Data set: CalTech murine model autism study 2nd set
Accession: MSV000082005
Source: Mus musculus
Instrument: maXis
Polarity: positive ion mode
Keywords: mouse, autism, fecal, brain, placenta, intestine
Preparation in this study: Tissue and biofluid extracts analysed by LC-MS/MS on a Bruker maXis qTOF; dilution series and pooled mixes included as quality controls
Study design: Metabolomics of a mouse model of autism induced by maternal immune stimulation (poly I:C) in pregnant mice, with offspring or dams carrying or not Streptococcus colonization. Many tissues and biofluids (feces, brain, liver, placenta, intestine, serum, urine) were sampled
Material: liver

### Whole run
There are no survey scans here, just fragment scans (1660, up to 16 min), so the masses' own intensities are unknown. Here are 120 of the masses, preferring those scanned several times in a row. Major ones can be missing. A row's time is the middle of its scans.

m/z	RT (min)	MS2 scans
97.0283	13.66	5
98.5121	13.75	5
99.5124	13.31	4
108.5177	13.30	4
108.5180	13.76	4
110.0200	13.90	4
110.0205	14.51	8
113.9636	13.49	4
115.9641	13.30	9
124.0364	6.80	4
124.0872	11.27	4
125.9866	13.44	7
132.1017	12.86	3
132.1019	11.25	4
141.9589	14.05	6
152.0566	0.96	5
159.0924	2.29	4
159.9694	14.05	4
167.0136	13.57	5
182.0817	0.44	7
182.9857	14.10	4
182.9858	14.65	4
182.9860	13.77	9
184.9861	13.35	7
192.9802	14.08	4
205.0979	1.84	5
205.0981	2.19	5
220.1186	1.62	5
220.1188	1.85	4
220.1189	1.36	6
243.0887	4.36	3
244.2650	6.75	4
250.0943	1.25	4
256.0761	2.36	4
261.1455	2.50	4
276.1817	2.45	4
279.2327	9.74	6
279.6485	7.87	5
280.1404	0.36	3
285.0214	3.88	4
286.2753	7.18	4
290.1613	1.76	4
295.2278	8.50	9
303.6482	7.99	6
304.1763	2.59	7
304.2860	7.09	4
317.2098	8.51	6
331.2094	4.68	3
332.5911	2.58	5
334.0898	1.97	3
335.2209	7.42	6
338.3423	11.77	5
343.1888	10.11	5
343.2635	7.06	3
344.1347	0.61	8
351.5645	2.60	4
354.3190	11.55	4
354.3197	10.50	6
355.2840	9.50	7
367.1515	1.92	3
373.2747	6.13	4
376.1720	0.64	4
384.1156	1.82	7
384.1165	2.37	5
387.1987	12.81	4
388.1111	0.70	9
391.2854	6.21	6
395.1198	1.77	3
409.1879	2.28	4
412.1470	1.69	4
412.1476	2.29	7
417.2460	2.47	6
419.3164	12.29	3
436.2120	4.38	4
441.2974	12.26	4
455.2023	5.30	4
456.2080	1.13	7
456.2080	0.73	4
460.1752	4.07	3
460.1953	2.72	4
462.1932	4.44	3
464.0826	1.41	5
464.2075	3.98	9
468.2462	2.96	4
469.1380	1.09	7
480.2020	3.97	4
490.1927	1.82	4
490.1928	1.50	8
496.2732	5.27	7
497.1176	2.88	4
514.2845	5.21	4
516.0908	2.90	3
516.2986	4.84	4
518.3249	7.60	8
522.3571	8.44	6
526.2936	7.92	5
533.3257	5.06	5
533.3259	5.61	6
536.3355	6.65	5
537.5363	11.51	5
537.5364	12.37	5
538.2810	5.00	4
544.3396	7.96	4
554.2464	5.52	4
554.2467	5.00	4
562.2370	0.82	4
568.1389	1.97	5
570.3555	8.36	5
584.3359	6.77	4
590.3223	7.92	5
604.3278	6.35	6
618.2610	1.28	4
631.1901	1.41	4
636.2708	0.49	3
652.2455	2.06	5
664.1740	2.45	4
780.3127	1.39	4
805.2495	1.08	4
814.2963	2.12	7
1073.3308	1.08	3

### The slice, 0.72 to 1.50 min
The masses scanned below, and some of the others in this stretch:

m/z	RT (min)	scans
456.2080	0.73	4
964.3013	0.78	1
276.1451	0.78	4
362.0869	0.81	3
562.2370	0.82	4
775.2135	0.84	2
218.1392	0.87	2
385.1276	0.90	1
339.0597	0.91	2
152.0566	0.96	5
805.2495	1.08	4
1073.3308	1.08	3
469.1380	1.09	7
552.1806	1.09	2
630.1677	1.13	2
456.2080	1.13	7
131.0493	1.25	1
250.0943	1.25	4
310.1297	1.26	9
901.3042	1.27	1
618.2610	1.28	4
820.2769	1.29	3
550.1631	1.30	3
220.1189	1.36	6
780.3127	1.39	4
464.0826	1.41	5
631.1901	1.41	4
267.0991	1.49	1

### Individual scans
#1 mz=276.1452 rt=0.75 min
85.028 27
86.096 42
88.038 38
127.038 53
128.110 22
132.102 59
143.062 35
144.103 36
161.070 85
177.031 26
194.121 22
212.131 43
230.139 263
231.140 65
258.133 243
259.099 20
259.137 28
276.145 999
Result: The ion is C12H22NO6+. Class: Carboxylic acids and derivatives. This scan alone may not settle the call.
Peak assignments:
  85.028: C4H5O2+ (loss of C8H17NO4)
  86.096: C5H12N+ (loss of C7H10O6)
  132.102: C6H14NO2+ (loss of C6H8O4)
  144.103: C7H14NO2+ (loss of C5H8O4)
  230.139: C11H20NO4+ (loss of CH2O2)
  258.133: C12H20NO5+ (loss of H2O)
  276.145: C12H22NO6+ precursor

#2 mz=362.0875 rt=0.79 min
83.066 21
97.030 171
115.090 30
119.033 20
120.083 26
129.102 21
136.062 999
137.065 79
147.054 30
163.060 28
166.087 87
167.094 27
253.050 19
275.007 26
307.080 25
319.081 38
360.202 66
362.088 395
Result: C11H17N5O7P+; most likely C11H16N5O7P as [M+H]+. No structure assigned.
Peak assignments:
  97.030: C5H5O2+
  166.087: C9H12NO2+ (loss of C2H5N4O5P)
  362.088: C11H17N5O7P+ precursor
Ranked candidates for C11H16N5O7P [M+H]+:
  COP(=O)(O)OCC1OC(n2cnc3c(N)ncnc32)C(O)C1O (16%)
  something else (84%)

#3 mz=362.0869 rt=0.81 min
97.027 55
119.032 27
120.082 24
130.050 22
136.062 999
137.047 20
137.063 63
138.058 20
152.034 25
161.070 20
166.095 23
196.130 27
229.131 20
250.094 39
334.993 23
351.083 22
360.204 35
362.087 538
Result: C11H17N5O7P+; most likely C11H16N5O7P as [M+H]+. No structure assigned.
Ranked candidates for C11H16N5O7P [M+H]+:
  COP(=O)(O)OCC1OC(n2cnc3c(N)ncnc32)C(O)C1O (16%)
  something else (84%)

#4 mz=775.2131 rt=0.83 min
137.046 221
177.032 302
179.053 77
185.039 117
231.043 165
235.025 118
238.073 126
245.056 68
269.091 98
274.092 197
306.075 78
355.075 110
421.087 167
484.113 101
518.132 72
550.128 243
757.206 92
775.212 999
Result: Ion formula probably C26H43N6O17S2+.
Peak assignments:
  757.206: C26H41N6O16S2+ (loss of H2O)
  775.212: C26H43N6O17S2+ precursor
Ranked candidates for C26H42N6O17S2 [M+H]+:
  NC(CCC(=O)NC(CSSCC(NC(=O)CCC(NCC(=O)C(O)C(O)C(O)CO)C(=O)O)C(=O)NCC(=O)O)C(=O)NCC(=O)O)C(=O)O (in silico) (17%)
  something else (83%)

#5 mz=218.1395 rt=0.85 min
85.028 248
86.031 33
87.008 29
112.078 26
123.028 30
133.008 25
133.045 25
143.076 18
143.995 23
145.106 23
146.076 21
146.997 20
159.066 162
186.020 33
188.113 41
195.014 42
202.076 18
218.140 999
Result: The ion is C10H20NO4+.
Peak assignments:
  85.028: C4H5O2+ (loss of C6H15NO2)
  87.008: C3H3O3+ (loss of C7H17NO)
  159.066: C7H11O4+ (loss of C3H9N)
  218.140: C10H20NO4+ precursor

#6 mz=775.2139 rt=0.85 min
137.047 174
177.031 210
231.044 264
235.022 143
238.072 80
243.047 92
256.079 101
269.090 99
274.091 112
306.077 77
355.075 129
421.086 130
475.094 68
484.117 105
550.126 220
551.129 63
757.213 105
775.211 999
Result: Ion formula probably C26H43N6O17S2+.
Peak assignments:
  177.031: C8H5N2O3+
  775.211: C26H43N6O17S2+ precursor
Ranked candidates for C26H42N6O17S2 [M+H]+:
  NC(CCC(=O)NC(CSSCC(NC(=O)CCC(NCC(=O)C(O)C(O)C(O)CO)C(=O)O)C(=O)NCC(=O)O)C(=O)NCC(=O)O)C(=O)O (in silico) (17%)
  something else (83%)

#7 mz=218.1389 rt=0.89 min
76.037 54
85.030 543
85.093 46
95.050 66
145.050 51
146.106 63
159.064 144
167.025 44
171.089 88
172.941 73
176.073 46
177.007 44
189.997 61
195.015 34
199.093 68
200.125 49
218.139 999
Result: The ion is C10H20NO4+.
Peak assignments:
  85.030: C4H5O2+ (loss of C6H15NO2)
  95.050: C6H7O+
  145.050: C6H9O4+ (loss of C4H11N)
  218.139: C10H20NO4+ precursor

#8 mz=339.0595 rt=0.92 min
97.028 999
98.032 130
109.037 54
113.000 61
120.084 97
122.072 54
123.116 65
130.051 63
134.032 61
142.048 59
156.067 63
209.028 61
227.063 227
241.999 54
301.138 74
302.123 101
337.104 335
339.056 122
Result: Ion formula probably C10H16N2O9P+.
Peak assignments:
  97.028: C5H5O2+
  113.000: CH6O4P+
  130.051: C5H8NO3+
  156.067: C7H10NO3+ (loss of C3H6NO6P)
  339.056: C10H16N2O9P+ precursor
Ranked candidates for C10H15N2O9P [M+H]+:
  Cc1cn(C2OC(COP(=O)(O)O)C(O)C2O)c(=O)nc1O (38%)
  Cc1cc(=O)[nH]c(=O)n1C1OC(COP(=O)(O)O)C(O)C1O (5%)
  something else (57%)

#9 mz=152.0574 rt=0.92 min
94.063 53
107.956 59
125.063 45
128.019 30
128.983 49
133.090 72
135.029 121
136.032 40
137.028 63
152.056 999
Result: Ion formula probably C5H6N5O+.

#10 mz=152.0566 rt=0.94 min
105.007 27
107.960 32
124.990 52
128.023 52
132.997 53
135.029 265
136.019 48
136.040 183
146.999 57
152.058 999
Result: Ion formula probably C5H6N5O+.

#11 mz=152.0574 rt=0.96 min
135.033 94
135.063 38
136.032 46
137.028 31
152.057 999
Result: Ion formula probably C5H6N5O+.

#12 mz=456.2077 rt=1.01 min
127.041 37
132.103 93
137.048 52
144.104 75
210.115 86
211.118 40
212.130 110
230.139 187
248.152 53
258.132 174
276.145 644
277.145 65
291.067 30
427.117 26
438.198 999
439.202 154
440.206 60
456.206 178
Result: C18H34NO12+; most likely C18H33NO12 as [M+H]+. No structure assigned.
Peak assignments:
  132.103: C6H14NO2+
  212.130: C11H18NO3+
  230.139: C11H20NO4+
  248.152: C11H22NO5+
  276.145: C12H22NO6+ (loss of C6H12O6)
  277.145: C16H21O4+
  438.198: C18H32NO11+ (loss of H2O)
  456.206: C18H34NO12+ precursor

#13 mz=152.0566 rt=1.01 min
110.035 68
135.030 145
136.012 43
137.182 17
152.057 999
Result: The ion is C5H6N5O+. Class: Imidazopyrimidines.
Peak assignments:
  110.035: C4H4N3O+ (loss of CH2N2)
  135.030: C5H3N4O+ (loss of NH3)
  152.057: C5H6N5O+ precursor

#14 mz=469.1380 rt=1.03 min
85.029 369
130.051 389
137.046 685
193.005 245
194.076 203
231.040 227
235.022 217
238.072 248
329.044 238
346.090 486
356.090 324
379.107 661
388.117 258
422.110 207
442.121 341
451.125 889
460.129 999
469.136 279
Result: Small ions: 130.051 C5H8NO3+, 85.029 C4H5O2+.

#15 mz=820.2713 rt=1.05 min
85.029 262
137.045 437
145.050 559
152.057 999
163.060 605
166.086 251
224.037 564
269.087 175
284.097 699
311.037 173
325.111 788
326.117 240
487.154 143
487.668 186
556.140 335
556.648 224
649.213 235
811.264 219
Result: Ion formula probably C31H50NO24+.
Peak assignments:
  85.029: C4H5O2+
  137.045: C4H9O5+
  145.050: C6H9O4+
  163.060: C6H11O5+
  166.086: C9H12NO2+
  269.087: C9H17O9+
  284.097: C9H18NO9+
  325.111: C22H15NO2+•
  487.154: C14H31O18+
  556.140: C16H30NO20+
  649.213: C23H39NO20+•

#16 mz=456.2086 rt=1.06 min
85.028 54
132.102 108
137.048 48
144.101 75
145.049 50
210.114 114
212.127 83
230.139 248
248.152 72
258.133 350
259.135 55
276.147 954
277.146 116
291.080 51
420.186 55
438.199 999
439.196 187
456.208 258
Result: C18H34NO12+; most likely C18H33NO12 as [M+H]+. No structure assigned.
Peak assignments:
  85.028: C4H5O2+
  132.102: C6H14NO2+
  145.049: C6H9O4+
  210.114: C11H16NO3+
  212.127: C11H18NO3+
  230.139: C11H20NO4+
  248.152: C11H22NO5+
  258.133: C12H20NO5+ (loss of C6H14O7)
  276.147: C12H22NO6+ (loss of C6H12O6)
  277.146: C16H21O4+
  420.186: C18H30NO10+ (loss of 2 H2O)
  438.199: C18H32NO11+ (loss of H2O)
  456.208: C18H34NO12+ precursor

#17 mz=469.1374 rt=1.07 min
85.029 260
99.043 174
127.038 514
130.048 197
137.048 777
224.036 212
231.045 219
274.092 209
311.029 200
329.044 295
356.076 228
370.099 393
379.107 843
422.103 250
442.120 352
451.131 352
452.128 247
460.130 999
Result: Small ions: 85.029 C4H5O2+.

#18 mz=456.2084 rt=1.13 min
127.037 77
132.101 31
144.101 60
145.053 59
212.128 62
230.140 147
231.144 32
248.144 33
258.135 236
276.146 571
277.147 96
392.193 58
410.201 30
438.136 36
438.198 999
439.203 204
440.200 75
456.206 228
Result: C18H34NO12+; most likely C18H33NO12 as [M+H]+. No structure assigned.
Peak assignments:
  144.101: C7H14NO2+
  212.128: C11H18NO3+
  230.140: C11H20NO4+
  258.135: C12H20NO5+ (loss of C6H14O7)
  276.146: C12H22NO6+ (loss of C6H12O6)
  392.193: C17H30NO9+ (loss of CH2O2 + H2O)
  438.198: C18H32NO11+ (loss of H2O)
  456.206: C18H34NO12+ precursor

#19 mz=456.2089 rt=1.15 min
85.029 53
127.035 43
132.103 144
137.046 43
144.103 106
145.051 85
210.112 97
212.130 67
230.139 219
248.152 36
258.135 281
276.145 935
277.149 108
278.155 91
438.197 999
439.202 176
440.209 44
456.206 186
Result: C18H34NO12+; most likely C18H33NO12 as [M+H]+. No structure assigned.
Peak assignments:
  85.029: C4H5O2+
  132.103: C6H14NO2+
  137.046: C4H9O5+
  144.103: C7H14NO2+
  145.051: C6H9O4+
  210.112: C11H16NO3+
  212.130: C11H18NO3+
  230.139: C11H20NO4+
  258.135: C12H20NO5+ (loss of C6H14O7)
  276.145: C12H22NO6+ (loss of C6H12O6)
  438.197: C18H32NO11+ (loss of H2O)
  456.206: C18H34NO12+ precursor

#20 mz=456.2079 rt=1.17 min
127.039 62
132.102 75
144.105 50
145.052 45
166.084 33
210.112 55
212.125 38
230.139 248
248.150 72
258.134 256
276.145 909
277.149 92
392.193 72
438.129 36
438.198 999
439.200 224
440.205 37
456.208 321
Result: C18H34NO12+; most likely C18H33NO12 as [M+H]+. No structure assigned.
Peak assignments:
  127.039: C6H7O3+
  132.102: C6H14NO2+
  210.112: C11H16NO3+
  230.139: C11H20NO4+
  248.150: C11H22NO5+
  258.134: C12H20NO5+ (loss of C6H14O7)
  276.145: C12H22NO6+ (loss of C6H12O6)
  392.193: C17H30NO9+ (loss of CH2O2 + H2O)
  438.198: C18H32NO11+ (loss of H2O)
  456.208: C18H34NO12+ precursor

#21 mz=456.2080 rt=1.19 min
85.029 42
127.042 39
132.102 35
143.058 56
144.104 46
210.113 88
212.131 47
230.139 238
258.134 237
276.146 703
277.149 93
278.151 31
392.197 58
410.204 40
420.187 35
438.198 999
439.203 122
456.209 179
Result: C18H34NO12+; most likely C18H33NO12 as [M+H]+. No structure assigned.
Peak assignments:
  85.029: C4H5O2+
  210.113: C11H16NO3+
  230.139: C11H20NO4+
  258.134: C12H20NO5+ (loss of C6H14O7)
  276.146: C12H22NO6+ (loss of C6H12O6)
  410.204: C17H32NO10+ (loss of CH2O2)
  438.198: C18H32NO11+ (loss of H2O)
  456.209: C18H34NO12+ precursor

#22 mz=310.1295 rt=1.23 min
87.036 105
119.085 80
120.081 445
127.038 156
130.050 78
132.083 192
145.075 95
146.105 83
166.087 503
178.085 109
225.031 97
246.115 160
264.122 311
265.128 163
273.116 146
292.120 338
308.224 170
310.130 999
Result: The ion is C15H20NO6+.
Peak assignments:
  119.085: C9H11+ (loss of C6H9NO6)
  120.081: C8H10N+ (loss of C7H10O6)
  127.038: C6H7O3+ (loss of C9H13NO3)
  130.050: C5H8NO3+ (loss of C10H12O3)
  166.087: C9H12NO2+ (loss of C6H8O4)
  246.115: C14H16NO3+ (loss of CH2O2 + H2O)
  264.122: C14H18NO4+ (loss of CH2O2)
  292.120: C15H18NO5+ (loss of H2O)
  310.130: C15H20NO6+ precursor

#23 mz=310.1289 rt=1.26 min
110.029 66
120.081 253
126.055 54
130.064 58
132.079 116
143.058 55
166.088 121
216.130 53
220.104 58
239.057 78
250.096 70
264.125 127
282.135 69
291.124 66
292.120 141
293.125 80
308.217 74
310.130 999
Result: The ion is C15H20NO6+.
Peak assignments:
  120.081: C8H10N+ (loss of C7H10O6)
  126.055: C6H8NO2+ (loss of C9H12O4)
  130.064: C9H8N+ (loss of C6H12O6)
  166.088: C9H12NO2+ (loss of C6H8O4)
  239.057: C11H11O6+ (loss of C4H9N)
  264.125: C14H18NO4+ (loss of CH2O2)
  282.135: C14H20NO5+ (loss of CO)
  292.120: C15H18NO5+ (loss of H2O)
  293.125: C15H19NO5+•
  310.130: C15H20NO6+ precursor

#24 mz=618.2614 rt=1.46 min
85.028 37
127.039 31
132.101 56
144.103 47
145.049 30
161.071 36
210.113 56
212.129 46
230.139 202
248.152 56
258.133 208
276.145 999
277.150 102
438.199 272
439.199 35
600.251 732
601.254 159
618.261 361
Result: C24H44NO17+; most likely C24H43NO17 as [M+H]+. No structure assigned.
Peak assignments:
  144.103: C7H14NO2+
  210.113: C11H16NO3+
  212.129: C11H18NO3+
  230.139: C11H20NO4+
  248.152: C11H22NO5+
  258.133: C12H20NO5+
  276.145: C12H22NO6+
  438.199: C18H32NO11+ (loss of C6H12O6)
  600.251: C24H42NO16+ (loss of H2O)
  618.261: C24H44NO17+ precursor

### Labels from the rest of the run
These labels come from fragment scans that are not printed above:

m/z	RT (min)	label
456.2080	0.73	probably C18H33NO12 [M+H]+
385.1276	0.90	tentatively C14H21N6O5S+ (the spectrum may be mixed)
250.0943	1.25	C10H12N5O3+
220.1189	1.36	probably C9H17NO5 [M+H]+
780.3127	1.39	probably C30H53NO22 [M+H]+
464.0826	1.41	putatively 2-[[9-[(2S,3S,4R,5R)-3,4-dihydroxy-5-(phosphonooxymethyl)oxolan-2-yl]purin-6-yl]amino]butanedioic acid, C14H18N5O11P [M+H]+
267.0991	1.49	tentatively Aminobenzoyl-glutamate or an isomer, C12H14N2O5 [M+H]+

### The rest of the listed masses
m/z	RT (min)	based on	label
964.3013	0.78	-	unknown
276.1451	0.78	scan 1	probably C12H22NO6+
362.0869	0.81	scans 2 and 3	probably C11H16N5O7P [M+H]+
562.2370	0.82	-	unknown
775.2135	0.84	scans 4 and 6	tentatively C26H43N6O17S2+
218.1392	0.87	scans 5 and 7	C10H20NO4+
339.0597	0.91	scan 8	tentatively C10H16N2O9P+
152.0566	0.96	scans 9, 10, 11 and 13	tentatively C5H6N5O+
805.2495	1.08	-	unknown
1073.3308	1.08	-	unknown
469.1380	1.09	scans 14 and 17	unknown
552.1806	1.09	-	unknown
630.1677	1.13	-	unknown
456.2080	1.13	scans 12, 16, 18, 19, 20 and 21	probably C18H33NO12 [M+H]+
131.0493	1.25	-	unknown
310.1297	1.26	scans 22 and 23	C15H20NO6+
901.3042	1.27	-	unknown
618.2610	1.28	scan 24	probably C24H43NO17 [M+H]+
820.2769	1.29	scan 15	tentatively C31H50NO24+
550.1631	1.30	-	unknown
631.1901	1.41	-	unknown